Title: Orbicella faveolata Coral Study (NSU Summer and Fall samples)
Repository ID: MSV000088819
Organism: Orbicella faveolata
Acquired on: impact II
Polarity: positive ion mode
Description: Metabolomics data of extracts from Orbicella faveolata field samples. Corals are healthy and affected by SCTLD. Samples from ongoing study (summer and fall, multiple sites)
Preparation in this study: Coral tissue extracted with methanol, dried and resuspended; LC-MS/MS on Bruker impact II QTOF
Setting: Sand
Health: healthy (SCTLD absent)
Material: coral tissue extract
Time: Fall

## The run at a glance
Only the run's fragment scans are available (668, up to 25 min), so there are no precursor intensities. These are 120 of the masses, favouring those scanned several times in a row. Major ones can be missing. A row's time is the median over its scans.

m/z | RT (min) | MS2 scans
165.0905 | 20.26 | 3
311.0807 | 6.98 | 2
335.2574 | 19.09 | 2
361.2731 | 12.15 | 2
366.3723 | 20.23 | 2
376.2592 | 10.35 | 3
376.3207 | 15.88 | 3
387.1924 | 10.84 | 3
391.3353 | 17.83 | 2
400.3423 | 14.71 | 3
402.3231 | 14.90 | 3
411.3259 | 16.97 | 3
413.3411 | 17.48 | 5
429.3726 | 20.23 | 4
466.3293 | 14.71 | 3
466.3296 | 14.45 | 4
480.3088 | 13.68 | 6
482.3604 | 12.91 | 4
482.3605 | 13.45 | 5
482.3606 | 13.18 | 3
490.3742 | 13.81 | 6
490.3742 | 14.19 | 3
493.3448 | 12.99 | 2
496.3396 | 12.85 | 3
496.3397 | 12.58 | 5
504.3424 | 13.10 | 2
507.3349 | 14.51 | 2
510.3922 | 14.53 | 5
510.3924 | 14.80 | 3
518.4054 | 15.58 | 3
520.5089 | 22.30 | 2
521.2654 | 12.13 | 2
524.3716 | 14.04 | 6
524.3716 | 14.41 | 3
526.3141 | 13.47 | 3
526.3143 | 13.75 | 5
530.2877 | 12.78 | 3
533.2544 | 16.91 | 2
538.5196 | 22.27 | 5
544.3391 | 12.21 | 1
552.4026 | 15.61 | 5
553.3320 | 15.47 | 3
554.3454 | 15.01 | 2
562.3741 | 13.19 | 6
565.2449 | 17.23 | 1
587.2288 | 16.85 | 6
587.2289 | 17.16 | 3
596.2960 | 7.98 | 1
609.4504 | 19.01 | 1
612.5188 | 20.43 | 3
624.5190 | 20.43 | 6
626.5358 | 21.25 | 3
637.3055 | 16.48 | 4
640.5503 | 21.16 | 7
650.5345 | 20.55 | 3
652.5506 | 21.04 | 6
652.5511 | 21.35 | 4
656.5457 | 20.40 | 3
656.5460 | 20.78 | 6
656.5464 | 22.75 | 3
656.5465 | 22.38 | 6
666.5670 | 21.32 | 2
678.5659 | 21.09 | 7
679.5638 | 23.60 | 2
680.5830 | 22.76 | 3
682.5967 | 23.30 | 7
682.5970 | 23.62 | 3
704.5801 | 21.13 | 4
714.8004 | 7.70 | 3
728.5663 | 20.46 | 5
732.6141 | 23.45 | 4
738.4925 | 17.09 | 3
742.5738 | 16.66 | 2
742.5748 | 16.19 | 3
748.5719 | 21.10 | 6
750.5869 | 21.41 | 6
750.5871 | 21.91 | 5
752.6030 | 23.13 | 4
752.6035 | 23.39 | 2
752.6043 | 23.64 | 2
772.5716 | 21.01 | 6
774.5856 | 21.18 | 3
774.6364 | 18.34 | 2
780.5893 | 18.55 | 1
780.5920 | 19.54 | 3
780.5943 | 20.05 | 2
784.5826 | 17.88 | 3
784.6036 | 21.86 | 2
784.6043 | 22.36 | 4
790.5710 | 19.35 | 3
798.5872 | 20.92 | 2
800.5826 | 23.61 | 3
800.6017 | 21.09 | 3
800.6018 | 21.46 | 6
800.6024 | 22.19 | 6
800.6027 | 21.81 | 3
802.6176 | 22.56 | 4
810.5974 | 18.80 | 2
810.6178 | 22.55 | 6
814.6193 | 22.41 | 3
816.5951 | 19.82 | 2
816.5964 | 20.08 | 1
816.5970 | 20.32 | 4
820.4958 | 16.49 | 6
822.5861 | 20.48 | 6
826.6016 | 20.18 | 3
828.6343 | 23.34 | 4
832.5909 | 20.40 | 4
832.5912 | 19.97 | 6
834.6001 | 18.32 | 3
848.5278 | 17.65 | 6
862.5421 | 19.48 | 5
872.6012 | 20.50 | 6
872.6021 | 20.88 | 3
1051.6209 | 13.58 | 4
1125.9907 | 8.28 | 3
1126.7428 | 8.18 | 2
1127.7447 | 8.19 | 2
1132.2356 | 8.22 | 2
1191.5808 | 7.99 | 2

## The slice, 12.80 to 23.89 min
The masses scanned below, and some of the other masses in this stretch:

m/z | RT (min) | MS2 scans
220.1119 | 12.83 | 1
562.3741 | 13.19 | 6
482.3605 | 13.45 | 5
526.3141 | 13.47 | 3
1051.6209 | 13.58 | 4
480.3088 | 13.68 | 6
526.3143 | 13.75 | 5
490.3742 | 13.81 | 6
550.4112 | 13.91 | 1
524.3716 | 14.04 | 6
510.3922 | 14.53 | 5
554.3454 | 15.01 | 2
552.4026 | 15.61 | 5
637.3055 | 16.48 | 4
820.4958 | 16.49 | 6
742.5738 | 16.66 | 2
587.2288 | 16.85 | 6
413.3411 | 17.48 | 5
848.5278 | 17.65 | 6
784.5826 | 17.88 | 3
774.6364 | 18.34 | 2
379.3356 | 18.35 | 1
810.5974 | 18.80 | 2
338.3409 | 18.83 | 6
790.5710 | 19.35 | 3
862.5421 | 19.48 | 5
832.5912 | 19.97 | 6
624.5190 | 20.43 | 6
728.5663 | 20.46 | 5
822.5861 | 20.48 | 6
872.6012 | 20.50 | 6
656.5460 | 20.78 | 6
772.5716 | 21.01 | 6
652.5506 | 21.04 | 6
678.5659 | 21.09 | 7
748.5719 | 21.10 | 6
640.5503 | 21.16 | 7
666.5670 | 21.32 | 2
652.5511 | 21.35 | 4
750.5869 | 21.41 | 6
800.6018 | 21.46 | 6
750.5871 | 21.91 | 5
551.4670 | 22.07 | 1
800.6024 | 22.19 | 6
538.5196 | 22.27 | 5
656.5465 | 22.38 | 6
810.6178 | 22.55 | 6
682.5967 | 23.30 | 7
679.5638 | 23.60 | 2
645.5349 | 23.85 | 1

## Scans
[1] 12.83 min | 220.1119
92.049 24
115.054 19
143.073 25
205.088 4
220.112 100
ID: Ion C16H14N+, likely [M+H]+ of C16H13N; structure open. Confidence 0.99. Likely class: Naphthalenes.
Assigned peaks:
92.049 C6H6N+
115.054 C9H7+
143.073 C10H9N+•
205.088 C15H11N+•
220.112 precursor

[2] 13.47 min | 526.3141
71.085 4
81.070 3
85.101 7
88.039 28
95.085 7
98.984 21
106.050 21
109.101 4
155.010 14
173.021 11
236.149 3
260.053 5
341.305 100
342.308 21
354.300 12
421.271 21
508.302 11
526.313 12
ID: Ion formula C24H49NO9P+; adduct and structure open. Confidence 1.00. Likely class: Glycerophospholipids.
Assigned peaks:
71.085 C5H11+
85.101 C6H13+
88.039 C3H6NO2+
95.085 C7H11+
98.984 H4O4P+
106.050 C3H8NO3+
155.010 C3H8O5P+
173.021 C3H10O6P+
260.053 C6H15NO8P+
341.305 C21H41O3+
354.300 C21H40NO3+
421.271 C21H42O6P+
508.302 C24H47NO8P+
526.313 precursor

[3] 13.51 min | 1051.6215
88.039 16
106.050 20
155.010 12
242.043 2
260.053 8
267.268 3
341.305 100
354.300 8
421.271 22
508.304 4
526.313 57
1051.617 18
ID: Ion formula C48H97N2O18P2+; adduct and structure open. Confidence 0.95. Likely class: Glycerophospholipids.
Assigned peaks:
88.039 C3H6NO2+
106.050 C3H8NO3+
155.010 C3H8O5P+
260.053 C6H15NO8P+
341.305 C21H41O3+
354.300 C21H40NO3+
1051.617 precursor

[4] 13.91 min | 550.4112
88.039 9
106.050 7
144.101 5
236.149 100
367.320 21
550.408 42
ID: Level 3: LDGTS 22:4 | C32H55NO6 | [M+H]+.
Assigned peaks:
88.039 C3H6NO2+
106.050 C3H8NO3+
144.101 C7H14NO2+
236.149 C10H22NO5+
367.320 C23H43O3+
550.408 precursor

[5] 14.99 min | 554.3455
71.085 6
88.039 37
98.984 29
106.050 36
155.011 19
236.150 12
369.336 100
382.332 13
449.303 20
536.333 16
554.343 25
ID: [M+H]+ of LPS 20:0, C26H52NO9P. Confidence 0.91.
Assigned peaks:
71.085 C5H11+
88.039 C3H6NO2+
98.984 H4O4P+
106.050 C3H8NO3+
155.011 C3H8O5P+
236.150 C10H22NO5+
369.336 C23H45O3+
382.332 C23H44NO3+
449.303 C23H46O6P+
536.333 C26H51NO8P+
554.343 precursor

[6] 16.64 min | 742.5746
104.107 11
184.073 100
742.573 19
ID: Ion C42H81NO7P+, likely [M+H]+ of C42H80NO7P; structure open. Confidence 0.81. Likely class: Glycerophospholipids. This scan alone may not settle the call.
Assigned peaks:
104.107 C5H14NO+
184.073 C5H15NO4P+
742.573 precursor

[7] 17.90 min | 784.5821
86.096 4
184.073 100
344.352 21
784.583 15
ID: Ion C44H83NO8P+, likely [M+H]+ of C44H82NO8P; structure open. Confidence 0.91. Likely class: Glycerophospholipids.
Assigned peaks:
184.073 C5H15NO4P+
344.352 C21H46NO2+
784.583 precursor

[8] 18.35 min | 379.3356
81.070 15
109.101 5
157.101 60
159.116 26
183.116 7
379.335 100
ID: Ion formula C28H43+; adduct and structure open. Confidence 0.95.
Assigned peaks:
81.070 C6H9+
109.101 C8H13+
157.101 C12H13+
159.116 C12H15+
183.116 C14H15+
379.335 precursor

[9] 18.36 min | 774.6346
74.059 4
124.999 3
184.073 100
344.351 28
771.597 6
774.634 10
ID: Lipid: PC O-36:1 (C44H88NO7P, [M+H]+).
Assigned peaks:
184.073 C5H15NO4P+
344.351 C21H46NO2+
774.634 precursor

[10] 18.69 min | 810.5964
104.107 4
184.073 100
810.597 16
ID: [M+H]+ of PC 38:4, C46H84NO8P. Confidence 0.98.
Assigned peaks:
104.107 C5H14NO+
184.073 C5H15NO4P+
810.597 precursor

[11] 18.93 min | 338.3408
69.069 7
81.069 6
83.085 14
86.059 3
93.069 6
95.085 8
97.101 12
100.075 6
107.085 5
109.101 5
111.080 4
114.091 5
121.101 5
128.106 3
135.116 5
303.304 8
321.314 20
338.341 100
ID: Ion C22H44NO+, likely [M+H]+ of C22H43NO; structure open. Confidence 0.97. Likely class: Fatty Acyls.
Assigned peaks:
69.069 C5H9+
81.069 C6H9+
83.085 C6H11+
86.059 C4H8NO+
93.069 C7H9+
95.085 C7H11+
97.101 C7H13+
100.075 C5H10NO+
107.085 C8H11+
109.101 C8H13+
111.080 C7H11O+
114.091 C6H12NO+
121.101 C9H13+
128.106 C7H14NO+
135.116 C10H15+
303.304 C22H39+
321.314 C22H41O+
338.341 precursor

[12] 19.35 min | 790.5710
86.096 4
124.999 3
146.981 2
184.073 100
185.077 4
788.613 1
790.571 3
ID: ether phosphatidylcholine; PC O-38:7; C46H80NO7P; [M+H]+.
Assigned peaks:
184.073 C5H15NO4P+
790.571 precursor

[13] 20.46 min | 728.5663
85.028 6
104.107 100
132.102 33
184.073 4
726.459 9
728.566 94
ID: Tentative formulas, best first: C41H78NO9+ 0.59. Top candidate: [M+H]+ of C41H77NO9. Assuming C41H78NO9+: fragments: 132.102 C6H14NO2+, 104.107 C5H14NO+, 85.028 C4H5O2+. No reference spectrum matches.

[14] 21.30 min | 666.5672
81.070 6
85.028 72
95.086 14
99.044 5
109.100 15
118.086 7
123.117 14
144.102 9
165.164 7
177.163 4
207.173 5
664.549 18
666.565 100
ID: Formula only (level 4): ion C40H76NO6+; adduct uncertain.
Assigned peaks:
81.070 C6H9+
85.028 C4H5O2+
95.086 C7H11+
99.044 C5H7O2+
109.100 C8H13+
123.117 C9H15+
165.164 C12H21+
177.163 C13H21+
207.173 C14H23O+
666.565 precursor

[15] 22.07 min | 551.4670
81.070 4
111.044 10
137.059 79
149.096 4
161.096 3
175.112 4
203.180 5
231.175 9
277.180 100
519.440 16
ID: Precursor ion composition C34H63O5+; no structure assigned.
Assigned peaks:
111.044 C6H7O2+
137.059 C8H9O2+
175.112 C12H15O+
203.180 C15H23+
231.175 C16H23O+
277.180 C17H25O3+
519.440 C33H59O4+

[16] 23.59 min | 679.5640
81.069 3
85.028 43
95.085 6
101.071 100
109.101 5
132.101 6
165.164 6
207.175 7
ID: Small ions: 165.164 C12H21+, 109.101 C8H13+, 101.071 C4H9N2O+, 95.085 C7H11+, 85.028 C4H5O2+. Tentative formulas, best first: C40H75N2O6+ 0.08. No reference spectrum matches.

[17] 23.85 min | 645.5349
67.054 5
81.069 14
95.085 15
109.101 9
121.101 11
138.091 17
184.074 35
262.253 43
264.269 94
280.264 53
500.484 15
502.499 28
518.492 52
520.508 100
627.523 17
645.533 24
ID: Tentatively CCCCCCCCCCCCCCCCC=CC(O)C(COP(N)(=O)O)NC(=O)CCCCCCCCCCCCCC or a related isomer (C36H73N2O5P, [M+H]+). Confidence 0.51.
Assigned peaks:
67.054 C5H7+
81.069 C6H9+
95.085 C7H11+
109.101 C8H13+
121.101 C9H13+
138.091 C8H12NO+
184.074 C5H15NO4P+
262.253 C18H32N+
264.269 C18H34N+
280.264 C18H34NO+
500.484 C34H62NO+
502.499 C34H64NO+
518.492 C34H64NO2+
520.508 C34H66NO2+
627.523 C36H72N2O4P+
645.533 precursor

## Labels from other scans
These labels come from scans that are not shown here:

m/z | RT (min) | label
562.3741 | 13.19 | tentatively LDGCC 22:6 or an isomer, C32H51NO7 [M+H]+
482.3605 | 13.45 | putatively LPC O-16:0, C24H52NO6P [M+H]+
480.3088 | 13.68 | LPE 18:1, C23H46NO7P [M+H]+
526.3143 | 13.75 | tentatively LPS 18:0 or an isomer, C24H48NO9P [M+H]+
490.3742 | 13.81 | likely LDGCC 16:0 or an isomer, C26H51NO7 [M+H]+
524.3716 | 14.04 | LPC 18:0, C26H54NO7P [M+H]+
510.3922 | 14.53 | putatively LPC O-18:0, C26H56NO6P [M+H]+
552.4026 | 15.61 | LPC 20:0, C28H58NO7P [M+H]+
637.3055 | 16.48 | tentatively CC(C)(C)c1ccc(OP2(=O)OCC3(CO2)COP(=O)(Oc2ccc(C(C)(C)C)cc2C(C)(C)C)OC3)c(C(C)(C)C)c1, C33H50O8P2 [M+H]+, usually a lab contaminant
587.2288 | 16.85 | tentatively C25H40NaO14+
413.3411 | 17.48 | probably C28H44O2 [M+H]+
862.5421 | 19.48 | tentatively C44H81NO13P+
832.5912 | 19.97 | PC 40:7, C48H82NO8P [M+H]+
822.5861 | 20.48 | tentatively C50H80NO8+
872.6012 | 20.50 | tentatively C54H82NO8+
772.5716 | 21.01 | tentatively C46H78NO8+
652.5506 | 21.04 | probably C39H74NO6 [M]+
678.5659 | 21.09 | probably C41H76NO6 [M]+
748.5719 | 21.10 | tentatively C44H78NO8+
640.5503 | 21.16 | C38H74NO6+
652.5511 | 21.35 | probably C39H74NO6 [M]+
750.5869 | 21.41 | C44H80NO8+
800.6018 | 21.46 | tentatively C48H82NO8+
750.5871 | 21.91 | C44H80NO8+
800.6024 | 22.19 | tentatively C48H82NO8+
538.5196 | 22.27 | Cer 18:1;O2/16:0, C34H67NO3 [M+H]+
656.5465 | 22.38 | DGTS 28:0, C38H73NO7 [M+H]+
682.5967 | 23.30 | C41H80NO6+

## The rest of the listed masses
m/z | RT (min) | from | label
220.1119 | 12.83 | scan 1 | probably C16H13N [M+H]+
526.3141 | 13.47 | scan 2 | C24H49NO9P+
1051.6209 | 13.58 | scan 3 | C48H97N2O18P2+
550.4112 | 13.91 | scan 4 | LDGTS 22:4, C32H55NO6 [M+H]+
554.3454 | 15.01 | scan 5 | LPS 20:0, C26H52NO9P [M+H]+
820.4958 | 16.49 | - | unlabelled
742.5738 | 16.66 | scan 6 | probably C42H80NO7P [M+H]+
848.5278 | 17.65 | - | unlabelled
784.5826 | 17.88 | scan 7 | probably C44H82NO8P [M+H]+
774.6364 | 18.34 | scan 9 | PC O-36:1, C44H88NO7P [M+H]+
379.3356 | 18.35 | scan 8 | C28H43+
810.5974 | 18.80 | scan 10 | PC 38:4, C46H84NO8P [M+H]+
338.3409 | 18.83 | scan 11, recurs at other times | probably C22H43NO [M+H]+ (perhaps background, or a peak's tail)
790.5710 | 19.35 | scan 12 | PC O-38:7, C46H80NO7P [M+H]+
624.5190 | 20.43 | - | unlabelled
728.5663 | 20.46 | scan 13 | unlabelled
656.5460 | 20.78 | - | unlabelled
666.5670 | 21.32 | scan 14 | C40H76NO6+
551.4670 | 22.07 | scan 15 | C34H63O5+
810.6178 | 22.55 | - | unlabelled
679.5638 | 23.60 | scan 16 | unlabelled
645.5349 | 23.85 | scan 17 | tentatively CCCCCCCCCCCCCCCCC=CC(O)C(COP(N)(=O)O)NC(=O)CCCCCCCCCCCCCC or an isomer, C36H73N2O5P [M+H]+